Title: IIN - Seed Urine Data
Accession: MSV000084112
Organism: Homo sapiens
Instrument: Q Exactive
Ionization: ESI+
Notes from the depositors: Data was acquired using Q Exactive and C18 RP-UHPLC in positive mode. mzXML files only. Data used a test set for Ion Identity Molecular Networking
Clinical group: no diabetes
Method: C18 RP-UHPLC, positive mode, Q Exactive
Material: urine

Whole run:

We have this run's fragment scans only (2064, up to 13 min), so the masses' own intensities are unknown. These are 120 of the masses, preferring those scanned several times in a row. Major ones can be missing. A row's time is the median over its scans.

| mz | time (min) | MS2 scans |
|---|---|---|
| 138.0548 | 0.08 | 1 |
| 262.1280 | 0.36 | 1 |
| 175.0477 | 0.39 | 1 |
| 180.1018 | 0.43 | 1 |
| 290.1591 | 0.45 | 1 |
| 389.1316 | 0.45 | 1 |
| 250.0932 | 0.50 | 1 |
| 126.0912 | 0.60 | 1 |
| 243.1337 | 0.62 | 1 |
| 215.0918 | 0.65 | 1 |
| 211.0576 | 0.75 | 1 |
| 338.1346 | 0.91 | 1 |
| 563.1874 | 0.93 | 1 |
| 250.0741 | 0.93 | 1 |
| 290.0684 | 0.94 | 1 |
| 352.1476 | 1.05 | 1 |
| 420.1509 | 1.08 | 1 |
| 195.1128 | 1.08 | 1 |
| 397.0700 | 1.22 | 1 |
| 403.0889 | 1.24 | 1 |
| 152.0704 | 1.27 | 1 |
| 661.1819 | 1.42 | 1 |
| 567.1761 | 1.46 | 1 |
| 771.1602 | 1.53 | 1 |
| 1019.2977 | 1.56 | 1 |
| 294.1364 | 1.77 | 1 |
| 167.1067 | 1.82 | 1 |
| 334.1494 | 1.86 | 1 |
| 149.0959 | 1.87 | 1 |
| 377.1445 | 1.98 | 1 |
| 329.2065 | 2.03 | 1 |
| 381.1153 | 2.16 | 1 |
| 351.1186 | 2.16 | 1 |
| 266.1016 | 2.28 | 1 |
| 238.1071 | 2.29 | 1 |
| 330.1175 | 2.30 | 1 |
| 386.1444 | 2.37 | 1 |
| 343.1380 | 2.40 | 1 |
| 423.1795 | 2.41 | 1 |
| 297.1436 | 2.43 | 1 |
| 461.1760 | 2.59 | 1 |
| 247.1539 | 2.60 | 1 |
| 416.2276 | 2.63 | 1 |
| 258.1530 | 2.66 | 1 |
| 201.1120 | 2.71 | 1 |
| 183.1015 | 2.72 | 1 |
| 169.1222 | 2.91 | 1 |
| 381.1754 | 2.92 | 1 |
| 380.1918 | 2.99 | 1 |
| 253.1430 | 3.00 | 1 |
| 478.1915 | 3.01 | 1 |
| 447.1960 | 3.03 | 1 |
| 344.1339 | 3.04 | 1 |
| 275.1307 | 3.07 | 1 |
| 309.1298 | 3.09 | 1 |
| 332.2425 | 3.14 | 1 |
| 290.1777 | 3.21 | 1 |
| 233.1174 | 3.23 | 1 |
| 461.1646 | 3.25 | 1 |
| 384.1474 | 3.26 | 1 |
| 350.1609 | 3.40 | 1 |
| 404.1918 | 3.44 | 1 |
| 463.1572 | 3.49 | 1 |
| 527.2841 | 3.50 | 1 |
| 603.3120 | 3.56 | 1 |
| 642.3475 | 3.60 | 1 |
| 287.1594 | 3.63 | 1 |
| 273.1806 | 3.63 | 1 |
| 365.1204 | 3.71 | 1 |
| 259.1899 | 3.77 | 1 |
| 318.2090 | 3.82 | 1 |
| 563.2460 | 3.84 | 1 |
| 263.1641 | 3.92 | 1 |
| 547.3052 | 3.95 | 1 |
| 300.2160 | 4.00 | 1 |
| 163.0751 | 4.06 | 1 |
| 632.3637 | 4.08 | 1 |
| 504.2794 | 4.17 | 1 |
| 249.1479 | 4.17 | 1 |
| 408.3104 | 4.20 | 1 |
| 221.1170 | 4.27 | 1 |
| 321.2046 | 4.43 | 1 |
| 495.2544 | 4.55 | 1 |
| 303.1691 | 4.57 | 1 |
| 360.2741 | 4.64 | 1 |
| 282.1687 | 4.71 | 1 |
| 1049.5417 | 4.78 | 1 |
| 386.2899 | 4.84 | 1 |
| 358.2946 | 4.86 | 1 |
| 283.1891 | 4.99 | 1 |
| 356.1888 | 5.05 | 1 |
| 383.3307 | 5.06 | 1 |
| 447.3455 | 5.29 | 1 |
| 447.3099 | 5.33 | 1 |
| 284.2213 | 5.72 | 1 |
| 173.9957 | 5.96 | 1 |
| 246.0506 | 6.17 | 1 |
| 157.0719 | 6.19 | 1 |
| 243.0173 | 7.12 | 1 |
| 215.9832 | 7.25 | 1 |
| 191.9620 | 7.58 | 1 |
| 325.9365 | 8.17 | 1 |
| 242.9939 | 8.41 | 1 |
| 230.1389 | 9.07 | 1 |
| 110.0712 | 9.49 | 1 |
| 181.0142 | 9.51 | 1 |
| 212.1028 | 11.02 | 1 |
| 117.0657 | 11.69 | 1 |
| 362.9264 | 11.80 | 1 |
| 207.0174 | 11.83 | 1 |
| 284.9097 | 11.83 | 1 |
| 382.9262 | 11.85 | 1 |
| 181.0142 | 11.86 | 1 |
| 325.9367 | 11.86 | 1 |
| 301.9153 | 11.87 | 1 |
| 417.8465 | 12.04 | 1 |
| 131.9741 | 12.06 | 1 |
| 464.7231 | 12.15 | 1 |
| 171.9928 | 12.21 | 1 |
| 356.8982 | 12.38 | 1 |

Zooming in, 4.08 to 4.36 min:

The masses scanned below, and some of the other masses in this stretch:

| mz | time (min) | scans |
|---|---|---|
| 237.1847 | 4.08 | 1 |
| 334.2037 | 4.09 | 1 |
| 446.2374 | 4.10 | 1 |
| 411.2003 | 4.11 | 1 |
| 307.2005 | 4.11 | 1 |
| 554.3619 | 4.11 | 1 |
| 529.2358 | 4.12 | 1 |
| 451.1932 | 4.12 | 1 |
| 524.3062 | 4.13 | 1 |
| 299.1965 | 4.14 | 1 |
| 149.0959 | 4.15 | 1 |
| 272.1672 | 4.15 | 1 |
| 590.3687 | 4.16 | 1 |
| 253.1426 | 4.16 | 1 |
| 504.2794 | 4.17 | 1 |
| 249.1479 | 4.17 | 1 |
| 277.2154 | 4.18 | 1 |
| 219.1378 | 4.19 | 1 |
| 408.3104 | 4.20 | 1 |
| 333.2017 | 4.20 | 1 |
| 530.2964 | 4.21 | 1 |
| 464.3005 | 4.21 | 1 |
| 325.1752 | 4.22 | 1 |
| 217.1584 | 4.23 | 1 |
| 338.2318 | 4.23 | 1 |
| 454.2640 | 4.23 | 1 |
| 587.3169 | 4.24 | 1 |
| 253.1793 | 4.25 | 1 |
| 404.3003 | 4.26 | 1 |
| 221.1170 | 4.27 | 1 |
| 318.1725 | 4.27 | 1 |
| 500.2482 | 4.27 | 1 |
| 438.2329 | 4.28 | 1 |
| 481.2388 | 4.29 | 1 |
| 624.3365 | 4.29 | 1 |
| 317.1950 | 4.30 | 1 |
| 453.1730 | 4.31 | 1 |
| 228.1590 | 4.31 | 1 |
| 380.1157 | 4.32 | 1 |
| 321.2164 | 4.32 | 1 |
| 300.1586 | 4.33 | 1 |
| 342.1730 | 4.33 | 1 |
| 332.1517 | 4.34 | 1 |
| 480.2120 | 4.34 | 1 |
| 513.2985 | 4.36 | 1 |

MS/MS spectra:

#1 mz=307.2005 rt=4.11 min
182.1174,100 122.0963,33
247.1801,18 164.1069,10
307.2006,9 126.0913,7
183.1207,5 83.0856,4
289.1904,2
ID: Tentative composition C17H27N2O3+. Confidence 0.51.
Assigned peaks:
- 307.2006 C17H27N2O3+ (precursor)
- 247.1801 C15H23N2O+
- 182.1174 C10H16NO2+
- 164.1069 C10H14NO+
- 126.0913 C7H12NO+
- 122.0963 C8H12N+
- 83.0856 C6H11+

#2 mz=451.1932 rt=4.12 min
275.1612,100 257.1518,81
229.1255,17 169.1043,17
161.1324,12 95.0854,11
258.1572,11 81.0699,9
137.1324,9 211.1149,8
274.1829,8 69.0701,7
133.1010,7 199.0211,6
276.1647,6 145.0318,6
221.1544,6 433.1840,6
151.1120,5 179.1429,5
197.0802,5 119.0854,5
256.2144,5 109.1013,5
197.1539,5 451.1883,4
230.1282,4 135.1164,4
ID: Likely formula C21H32O9 ([M+Na]+, ion C21H32NaO9+). Confidence 0.93.
Assigned peaks:
- 451.1883 C21H32NaO9+ (precursor)
- 433.1840 C21H30NaO8+
- 275.1612 C15H24NaO3+
- 257.1518 C15H22NaO2+
- 221.1544 C14H21O2+
- 199.0211 C6H8NaO6+
- 197.1539 C12H21O2+
- 197.0802 C10H13O4+
- 179.1429 C12H19O+
- 161.1324 C12H17+
- 151.1120 C10H15O+
- 137.1324 C10H17+
- 133.1010 C10H13+
- 119.0854 C9H11+
- 109.1013 C8H13+
- 95.0854 C7H11+
- 81.0699 C6H9+
- 69.0701 C5H9+

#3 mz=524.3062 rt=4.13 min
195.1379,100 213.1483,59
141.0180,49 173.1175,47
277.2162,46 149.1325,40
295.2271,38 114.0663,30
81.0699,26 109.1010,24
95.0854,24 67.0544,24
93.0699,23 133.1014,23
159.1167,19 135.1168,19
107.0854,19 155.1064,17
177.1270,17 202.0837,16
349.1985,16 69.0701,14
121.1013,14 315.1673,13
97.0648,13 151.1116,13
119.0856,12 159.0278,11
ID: Likely formula C24H42O11 ([M+NH4]+, ion C24H46NO11+). Confidence 0.96. Class: Fatty Acyls.
Assigned peaks:
- 315.1673 C15H25NO6+•
- 295.2271 C18H31O3+
- 277.2162 C18H29O2+
- 213.1483 C12H21O3+
- 195.1379 C12H19O2+
- 177.1270 C12H17O+
- 173.1175 C9H17O3+
- 159.1167 C12H15+
- 159.0278 C6H7O5+
- 155.1064 C9H15O2+
- 151.1116 C10H15O+
- 149.1325 C11H17+
- 141.0180 C6H5O4+
- 135.1168 C10H15+
- 133.1014 C10H13+
- 121.1013 C9H13+
- 119.0856 C9H11+
- 109.1010 C8H13+
- 107.0854 C8H11+
- 97.0648 C6H9O+
- 95.0854 C7H11+
- 93.0699 C7H9+
- 81.0699 C6H9+
- 69.0701 C5H9+
- 67.0544 C5H7+

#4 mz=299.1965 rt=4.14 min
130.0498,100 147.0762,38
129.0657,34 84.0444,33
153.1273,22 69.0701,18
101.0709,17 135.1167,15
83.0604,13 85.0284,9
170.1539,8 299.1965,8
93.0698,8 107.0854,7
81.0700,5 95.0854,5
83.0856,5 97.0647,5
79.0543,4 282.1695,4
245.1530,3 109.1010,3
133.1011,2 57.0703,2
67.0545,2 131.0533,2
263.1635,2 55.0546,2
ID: Ion formula C15H27N2O4+; adduct and structure open. Confidence 1.00. Class: Carboxylic acids and derivatives.
Assigned peaks:
- 299.1965 C15H27N2O4+ (precursor)
- 170.1539 C10H20NO+
- 153.1273 C10H17O+
- 147.0762 C5H11N2O3+
- 135.1167 C10H15+
- 130.0498 C5H8NO3+
- 129.0657 C5H9N2O2+
- 107.0854 C8H11+
- 101.0709 C4H9N2O+
- 97.0647 C6H9O+
- 95.0854 C7H11+
- 93.0698 C7H9+
- 85.0284 C4H5O2+
- 84.0444 C4H6NO+
- 83.0856 C6H11+
- 83.0604 C4H7N2+
- 81.0700 C6H9+
- 69.0701 C5H9+

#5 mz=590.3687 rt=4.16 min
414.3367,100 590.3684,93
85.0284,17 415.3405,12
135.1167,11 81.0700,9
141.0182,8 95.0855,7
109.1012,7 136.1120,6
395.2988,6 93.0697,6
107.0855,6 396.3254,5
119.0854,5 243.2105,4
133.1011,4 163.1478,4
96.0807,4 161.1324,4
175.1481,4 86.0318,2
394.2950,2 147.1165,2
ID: Likely formula C33H51NO8 ([M+H]+, ion C33H52NO8+). Confidence 0.90. Class: Steroids and steroid derivatives.
Assigned peaks:
- 590.3684 C33H52NO8+ (precursor)
- 414.3367 C27H44NO2+
- 396.3254 C27H42NO+
- 395.2988 C20H43O7+
- 243.2105 C18H27+
- 163.1478 C12H19+
- 141.0182 C6H5O4+
- 136.1120 C9H14N+
- 135.1167 C10H15+
- 133.1011 C10H13+
- 119.0854 C9H11+
- 109.1012 C8H13+
- 107.0855 C8H11+
- 95.0855 C7H11+
- 93.0697 C7H9+
- 85.0284 C4H5O2+
- 81.0700 C6H9+

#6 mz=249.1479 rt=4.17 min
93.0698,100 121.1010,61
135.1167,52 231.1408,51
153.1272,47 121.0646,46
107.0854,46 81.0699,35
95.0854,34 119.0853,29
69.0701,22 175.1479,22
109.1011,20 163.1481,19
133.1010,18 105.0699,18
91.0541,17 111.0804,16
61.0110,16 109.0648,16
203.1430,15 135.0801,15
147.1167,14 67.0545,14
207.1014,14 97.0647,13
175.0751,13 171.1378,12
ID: Likely formula C15H20O3 ([M+H]+, ion C15H21O3+). Confidence 0.75.
Assigned peaks:
- 207.1014 C12H15O3+
- 203.1430 C14H19O+
- 175.1479 C13H19+
- 175.0751 C11H11O2+
- 163.1481 C12H19+
- 153.1272 C10H17O+
- 147.1167 C11H15+
- 135.1167 C10H15+
- 135.0801 C9H11O+
- 133.1010 C10H13+
- 121.1010 C9H13+
- 121.0646 C8H9O+
- 119.0853 C9H11+
- 111.0804 C7H11O+
- 109.1011 C8H13+
- 109.0648 C7H9O+
- 107.0854 C8H11+
- 105.0699 C8H9+
- 97.0647 C6H9O+
- 95.0854 C7H11+
- 93.0698 C7H9+
- 91.0541 C7H7+
- 81.0699 C6H9+
- 69.0701 C5H9+
- 67.0545 C5H7+

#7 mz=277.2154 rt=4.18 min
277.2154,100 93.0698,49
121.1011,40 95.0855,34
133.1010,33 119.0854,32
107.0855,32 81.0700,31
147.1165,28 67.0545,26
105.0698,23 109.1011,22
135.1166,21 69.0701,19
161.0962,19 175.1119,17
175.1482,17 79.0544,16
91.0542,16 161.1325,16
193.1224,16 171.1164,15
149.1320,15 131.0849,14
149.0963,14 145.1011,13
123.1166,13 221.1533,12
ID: Ion formula C18H29O2+; adduct and structure open. Confidence 0.99.
Assigned peaks:
- 277.2154 C18H29O2+ (precursor)
- 221.1533 C14H21O2+
- 193.1224 C12H17O2+
- 175.1482 C13H19+
- 175.1119 C12H15O+
- 161.1325 C12H17+
- 161.0962 C11H13O+
- 149.1320 C11H17+
- 149.0963 C10H13O+
- 147.1165 C11H15+
- 145.1011 C11H13+
- 135.1166 C10H15+
- 133.1010 C10H13+
- 131.0849 C10H11+
- 123.1166 C9H15+
- 121.1011 C9H13+
- 119.0854 C9H11+
- 109.1011 C8H13+
- 107.0855 C8H11+
- 105.0698 C8H9+
- 95.0855 C7H11+
- 93.0698 C7H9+
- 91.0542 C7H7+
- 81.0700 C6H9+
- 79.0544 C6H7+
- 69.0701 C5H9+
- 67.0545 C5H7+

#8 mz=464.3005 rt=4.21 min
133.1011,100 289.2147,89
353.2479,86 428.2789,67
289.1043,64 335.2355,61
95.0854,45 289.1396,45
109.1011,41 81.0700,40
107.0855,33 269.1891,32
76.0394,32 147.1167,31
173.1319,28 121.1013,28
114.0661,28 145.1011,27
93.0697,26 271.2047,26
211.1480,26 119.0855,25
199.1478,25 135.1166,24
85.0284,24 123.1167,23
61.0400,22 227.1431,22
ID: Ion formula C26H42NO6+; adduct and structure open. Confidence 1.00.
Assigned peaks:
- 428.2789 C26H38NO4+
- 353.2479 C24H33O2+
- 335.2355 C24H31O+
- 289.2147 C19H29O2+
- 271.2047 C19H27O+
- 269.1891 C19H25O+
- 227.1431 C16H19O+
- 211.1480 C16H19+
- 199.1478 C15H19+
- 173.1319 C13H17+
- 147.1167 C11H15+
- 145.1011 C11H13+
- 135.1166 C10H15+
- 133.1011 C10H13+
- 123.1167 C9H15+
- 121.1013 C9H13+
- 119.0855 C9H11+
- 109.1011 C8H13+
- 107.0855 C8H11+
- 95.0854 C7H11+
- 93.0697 C7H9+
- 85.0284 C4H5O2+
- 81.0700 C6H9+
- 76.0394 C2H6NO2+

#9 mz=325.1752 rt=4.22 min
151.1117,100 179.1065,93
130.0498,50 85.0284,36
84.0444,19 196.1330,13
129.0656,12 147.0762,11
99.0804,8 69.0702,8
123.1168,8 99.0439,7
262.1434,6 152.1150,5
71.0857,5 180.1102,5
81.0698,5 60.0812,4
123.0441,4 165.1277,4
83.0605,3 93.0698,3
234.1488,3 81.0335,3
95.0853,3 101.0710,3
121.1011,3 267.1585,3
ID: Likely formula C16H24N2O5 ([M+H]+, ion C16H25N2O5+). Confidence 0.96.
Assigned peaks:
- 262.1434 C15H20NO3+
- 196.1330 C11H18NO2+
- 179.1065 C11H15O2+
- 151.1117 C10H15O+
- 147.0762 C5H11N2O3+
- 130.0498 C5H8NO3+
- 129.0656 C5H9N2O2+
- 123.1168 C9H15+
- 123.0441 C7H7O2+
- 99.0804 C6H11O+
- 99.0439 C5H7O2+
- 85.0284 C4H5O2+
- 84.0444 C4H6NO+
- 81.0698 C6H9+
- 71.0857 C5H11+
- 69.0702 C5H9+
- 60.0812 C3H10N+

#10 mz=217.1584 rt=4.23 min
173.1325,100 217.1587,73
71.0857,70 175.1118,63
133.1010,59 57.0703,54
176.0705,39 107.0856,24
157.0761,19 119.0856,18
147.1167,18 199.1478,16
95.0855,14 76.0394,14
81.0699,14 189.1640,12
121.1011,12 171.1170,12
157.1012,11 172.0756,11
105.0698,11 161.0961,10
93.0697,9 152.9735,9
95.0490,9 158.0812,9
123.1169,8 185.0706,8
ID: Ion formula C15H21O+; adduct and structure open. Confidence 1.00.
Assigned peaks:
- 217.1587 C15H21O+ (precursor)
- 199.1478 C15H19+
- 189.1640 C14H21+
- 175.1118 C12H15O+
- 173.1325 C13H17+
- 171.1170 C13H15+
- 161.0961 C11H13O+
- 157.1012 C12H13+
- 147.1167 C11H15+
- 133.1010 C10H13+
- 123.1169 C9H15+
- 121.1011 C9H13+
- 119.0856 C9H11+
- 107.0856 C8H11+
- 105.0698 C8H9+
- 95.0855 C7H11+
- 95.0490 C6H7O+
- 93.0697 C7H9+
- 81.0699 C6H9+
- 71.0857 C5H11+
- 57.0703 C4H9+

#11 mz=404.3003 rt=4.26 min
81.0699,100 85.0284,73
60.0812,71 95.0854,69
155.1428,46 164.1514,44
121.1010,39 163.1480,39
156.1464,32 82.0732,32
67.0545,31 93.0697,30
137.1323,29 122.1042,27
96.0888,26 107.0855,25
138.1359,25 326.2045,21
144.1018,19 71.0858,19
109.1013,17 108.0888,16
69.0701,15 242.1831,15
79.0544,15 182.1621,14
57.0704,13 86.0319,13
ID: Fragments are those of a acylcarnitine. Mass fits CAR 14:0;O2, C21H41NO6, as [M+H]+. The places of the oxygens and of any double bond are not determined.
Assigned peaks:
- 163.1480 C12H19+
- 155.1428 C10H19O+
- 144.1018 C7H14NO2+
- 137.1323 C10H17+
- 121.1010 C9H13+
- 109.1013 C8H13+
- 107.0855 C8H11+
- 95.0854 C7H11+
- 93.0697 C7H9+
- 85.0284 C4H5O2+
- 81.0699 C6H9+
- 79.0544 C6H7+
- 71.0858 C5H11+
- 69.0701 C5H9+
- 67.0545 C5H7+
- 60.0812 C3H10N+
- 57.0704 C4H9+

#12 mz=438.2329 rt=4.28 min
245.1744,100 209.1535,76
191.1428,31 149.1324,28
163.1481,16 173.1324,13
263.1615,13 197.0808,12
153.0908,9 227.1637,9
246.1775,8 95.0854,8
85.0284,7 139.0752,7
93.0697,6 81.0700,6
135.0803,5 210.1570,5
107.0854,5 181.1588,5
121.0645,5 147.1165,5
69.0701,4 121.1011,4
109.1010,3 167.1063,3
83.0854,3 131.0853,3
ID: Likely formula C19H32O10 ([M+NH4]+, ion C19H36NO10+). Confidence 0.98.
Assigned peaks:
- 245.1744 C13H25O4+
- 227.1637 C13H23O3+
- 209.1535 C13H21O2+
- 197.0808 C10H13O4+
- 191.1428 C13H19O+
- 181.1588 C12H21O+
- 173.1324 C13H17+
- 163.1481 C12H19+
- 153.0908 C9H13O2+
- 149.1324 C11H17+
- 147.1165 C11H15+
- 139.0752 C8H11O2+
- 135.0803 C9H11O+
- 121.0645 C8H9O+
- 107.0854 C8H11+
- 95.0854 C7H11+
- 93.0697 C7H9+
- 85.0284 C4H5O2+
- 81.0700 C6H9+
- 69.0701 C5H9+

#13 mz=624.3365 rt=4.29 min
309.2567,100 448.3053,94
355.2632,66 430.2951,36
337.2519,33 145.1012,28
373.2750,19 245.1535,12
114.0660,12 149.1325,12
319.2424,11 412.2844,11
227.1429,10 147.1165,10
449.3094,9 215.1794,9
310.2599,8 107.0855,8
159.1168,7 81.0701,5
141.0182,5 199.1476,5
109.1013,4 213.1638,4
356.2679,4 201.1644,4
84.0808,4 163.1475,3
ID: Likely formula C32H49NO11 ([M+H]+, ion C32H50NO11+). Confidence 0.94. Class: Steroids and steroid derivatives.
Assigned peaks:
- 448.3053 C26H42NO5+
- 430.2951 C26H40NO4+
- 412.2844 C26H38NO3+
- 373.2750 C24H37O3+
- 355.2632 C24H35O2+
- 337.2519 C24H33O+
- 319.2424 C24H31+
- 309.2567 C23H33+
- 245.1535 C16H21O2+
- 227.1429 C16H19O+
- 215.1794 C16H23+
- 213.1638 C16H21+
- 199.1476 C15H19+
- 159.1168 C12H15+
- 149.1325 C11H17+
- 147.1165 C11H15+
- 145.1012 C11H13+
- 141.0182 C6H5O4+
- 109.1013 C8H13+
- 107.0855 C8H11+
- 81.0701 C6H9+

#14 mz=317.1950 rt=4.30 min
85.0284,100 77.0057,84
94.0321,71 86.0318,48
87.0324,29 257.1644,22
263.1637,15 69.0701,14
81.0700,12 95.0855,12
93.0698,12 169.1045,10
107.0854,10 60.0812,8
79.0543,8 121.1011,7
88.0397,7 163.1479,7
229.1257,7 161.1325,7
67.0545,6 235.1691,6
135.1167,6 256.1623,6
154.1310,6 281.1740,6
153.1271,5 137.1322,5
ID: Ion formula C16H29O6+; adduct and structure open. A better scan would help confirm this. Some main peaks are unassigned, so the spectrum may be mixed.

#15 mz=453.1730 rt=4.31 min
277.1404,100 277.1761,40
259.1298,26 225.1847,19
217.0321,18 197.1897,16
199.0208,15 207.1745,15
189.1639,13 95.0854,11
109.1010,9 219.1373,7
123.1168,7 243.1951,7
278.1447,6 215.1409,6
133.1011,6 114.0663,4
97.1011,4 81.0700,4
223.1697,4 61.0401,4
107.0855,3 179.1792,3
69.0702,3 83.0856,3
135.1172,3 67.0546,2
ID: Likely formula C20H30O10 ([M+Na]+, ion C20H30NaO10+). Confidence 0.93.
Assigned peaks:
- 277.1761 C15H26NaO3+
- 277.1404 C14H22NaO4+
- 259.1298 C14H20NaO3+
- 243.1951 C14H27O3+
- 225.1847 C14H25O2+
- 219.1373 C14H19O2+
- 217.0321 C6H10NaO7+
- 215.1409 C13H20NaO+
- 207.1745 C14H23O+
- 199.0208 C6H8NaO6+
- 197.1897 C13H25O+
- 189.1639 C14H21+
- 133.1011 C10H13+
- 123.1168 C9H15+
- 109.1010 C8H13+
- 95.0854 C7H11+

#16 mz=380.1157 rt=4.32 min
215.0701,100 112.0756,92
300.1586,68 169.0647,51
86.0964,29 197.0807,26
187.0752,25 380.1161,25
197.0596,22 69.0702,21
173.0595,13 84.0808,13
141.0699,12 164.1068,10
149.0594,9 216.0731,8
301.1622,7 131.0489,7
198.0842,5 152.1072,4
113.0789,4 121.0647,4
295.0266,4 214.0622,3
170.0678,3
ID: Likely formula C18H21NO6S ([M+H]+, ion C18H22NO6S+). Confidence 0.72.
Assigned peaks:
- 380.1161 C18H22NO6S+ (precursor)
- 300.1586 C18H22NO3+
- 215.0701 C13H11O3+
- 197.0807 C10H13O4+
- 197.0596 C13H9O2+
- 187.0752 C12H11O2+
- 173.0595 C11H9O2+
- 169.0647 C12H9O+
- 164.1068 C10H14NO+
- 152.1072 C9H14NO+
- 149.0594 C9H9O2+
- 141.0699 C11H9+
- 131.0489 C9H7O+
- 112.0756 C6H10NO+
- 86.0964 C5H12N+
- 84.0808 C5H10N+
- 69.0702 C5H9+
Structure candidates for C18H21NO6S [M+H]+, most likely first:
- O=C(C=CC=CC=Cc1ccc(OS(=O)(=O)O)c(O)c1)N1CCCCC1 (in silico) 5%
- O=C(C=CC=CC=Cc1ccc(O)c(OS(=O)(=O)O)c1)N1CCCCC1 (in silico) 5%
- other 90%

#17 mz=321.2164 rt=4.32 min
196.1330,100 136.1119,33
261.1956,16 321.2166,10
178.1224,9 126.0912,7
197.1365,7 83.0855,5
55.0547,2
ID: Tentative composition C18H29N2O3+. Confidence 0.81.
Assigned peaks:
- 321.2166 C18H29N2O3+ (precursor)
- 261.1956 C16H25N2O+
- 196.1330 C11H18NO2+
- 178.1224 C11H16NO+
- 136.1119 C9H14N+
- 126.0912 C7H12NO+
- 83.0855 C6H11+

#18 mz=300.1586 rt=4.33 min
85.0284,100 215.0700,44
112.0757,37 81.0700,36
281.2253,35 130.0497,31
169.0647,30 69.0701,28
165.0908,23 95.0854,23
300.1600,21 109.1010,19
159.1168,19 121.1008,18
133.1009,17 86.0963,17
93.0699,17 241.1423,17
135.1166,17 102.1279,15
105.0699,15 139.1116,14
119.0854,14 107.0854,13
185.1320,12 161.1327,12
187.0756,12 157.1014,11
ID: Likely formula C18H21NO3 ([M+H]+, ion C18H22NO3+). Confidence 0.89.
Assigned peaks:
- 300.1600 C18H22NO3+ (precursor)
- 215.0700 C13H11O3+
- 187.0756 C12H11O2+
- 185.1320 C14H17+
- 169.0647 C12H9O+
- 165.0908 C10H13O2+
- 161.1327 C12H17+
- 159.1168 C12H15+
- 157.1014 C12H13+
- 139.1116 C9H15O+
- 135.1166 C10H15+
- 133.1009 C10H13+
- 130.0497 C5H8NO3+
- 121.1008 C9H13+
- 119.0854 C9H11+
- 112.0757 C6H10NO+
- 109.1010 C8H13+
- 107.0854 C8H11+
- 105.0699 C8H9+
- 102.1279 C6H16N+
- 95.0854 C7H11+
- 93.0699 C7H9+
- 86.0963 C5H12N+
- 85.0284 C4H5O2+
- 81.0700 C6H9+
- 69.0701 C5H9+
Structure candidates for C18H21NO3 [M+H]+, most likely first:
- O=C(C=CC=CC=Cc1ccc(O)c(O)c1)N1CCCCC1 44%
- O=C(CC=CC=Cc1ccc2c(c1)OCO2)N1CCCCC1 3%
- other 53%

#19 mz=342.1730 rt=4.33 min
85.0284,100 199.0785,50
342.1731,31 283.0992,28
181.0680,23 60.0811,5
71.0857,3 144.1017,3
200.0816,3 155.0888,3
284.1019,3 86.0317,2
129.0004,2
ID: Ion formula C17H28NO4S+; adduct and structure open. A better scan would help confirm this. Confidence 0.91.
Assigned peaks:
- 342.1731 C17H28NO4S+ (precursor)
- 283.0992 C14H19O4S+
- 199.0785 C10H15O2S+
- 181.0680 C10H13OS+
- 85.0284 C4H5O2+
- 60.0811 C3H10N+

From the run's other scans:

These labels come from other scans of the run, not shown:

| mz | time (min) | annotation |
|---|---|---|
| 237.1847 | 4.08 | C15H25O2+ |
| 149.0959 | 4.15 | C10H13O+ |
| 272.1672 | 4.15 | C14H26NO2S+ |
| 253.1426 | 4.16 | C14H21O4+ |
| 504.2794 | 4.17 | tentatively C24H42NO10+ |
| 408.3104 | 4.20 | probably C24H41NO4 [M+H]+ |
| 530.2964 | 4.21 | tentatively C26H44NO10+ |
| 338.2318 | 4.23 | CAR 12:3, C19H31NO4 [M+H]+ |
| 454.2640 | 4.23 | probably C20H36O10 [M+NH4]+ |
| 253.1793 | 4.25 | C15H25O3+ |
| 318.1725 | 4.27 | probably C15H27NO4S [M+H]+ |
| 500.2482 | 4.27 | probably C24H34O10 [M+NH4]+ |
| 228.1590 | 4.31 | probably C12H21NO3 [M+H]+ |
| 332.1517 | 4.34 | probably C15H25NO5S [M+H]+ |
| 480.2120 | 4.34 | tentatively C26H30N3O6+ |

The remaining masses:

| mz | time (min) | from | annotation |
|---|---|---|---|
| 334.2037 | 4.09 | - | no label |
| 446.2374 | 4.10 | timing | probably [M+NH4]+ of the molecule that gives 451.1932 (C21H32O9) |
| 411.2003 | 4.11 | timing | probably [M+H-H2O]+ of the molecule that gives 451.1932 (C21H32O9) |
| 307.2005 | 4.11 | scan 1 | tentatively C17H27N2O3+ |
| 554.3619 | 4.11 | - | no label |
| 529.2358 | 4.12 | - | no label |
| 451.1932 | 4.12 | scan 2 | probably C21H32O9 [M+Na]+ |
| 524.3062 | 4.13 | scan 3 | probably C24H42O11 [M+NH4]+ |
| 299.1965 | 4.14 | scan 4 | C15H27N2O4+ |
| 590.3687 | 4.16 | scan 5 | probably C33H51NO8 [M+H]+ |
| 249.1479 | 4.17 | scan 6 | probably C15H20O3 [M+H]+ |
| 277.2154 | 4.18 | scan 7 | C18H29O2+ |
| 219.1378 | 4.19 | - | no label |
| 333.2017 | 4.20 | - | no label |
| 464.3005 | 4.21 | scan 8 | C26H42NO6+ |
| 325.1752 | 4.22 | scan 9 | probably C16H24N2O5 [M+H]+ |
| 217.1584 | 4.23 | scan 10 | C15H21O+ |
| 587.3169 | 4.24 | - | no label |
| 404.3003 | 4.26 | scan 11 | CAR 14:0;O2, C21H41NO6 [M+H]+ |
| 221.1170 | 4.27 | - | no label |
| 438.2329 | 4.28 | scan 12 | probably C19H32O10 [M+NH4]+ |
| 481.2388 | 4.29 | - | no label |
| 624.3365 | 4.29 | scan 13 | probably C32H49NO11 [M+H]+ |
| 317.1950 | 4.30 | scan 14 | probably C16H29O6+ (the spectrum may be mixed) |
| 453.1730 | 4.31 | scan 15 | probably C20H30O10 [M+Na]+ |
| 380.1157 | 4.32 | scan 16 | probably C18H21NO6S [M+H]+ |
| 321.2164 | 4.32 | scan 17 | tentatively C18H29N2O3+ |
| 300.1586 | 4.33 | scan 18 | probably C18H21NO3 [M+H]+ |
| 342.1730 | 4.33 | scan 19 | probably C17H28NO4S+ |
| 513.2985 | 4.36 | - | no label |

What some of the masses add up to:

- At 4.12 min, 3 masses probably come from one molecule, C21H32O9: 451.1932 [M+Na]+, 446.2374 [M+NH4]+ and 411.2003 [M+H-H2O]+.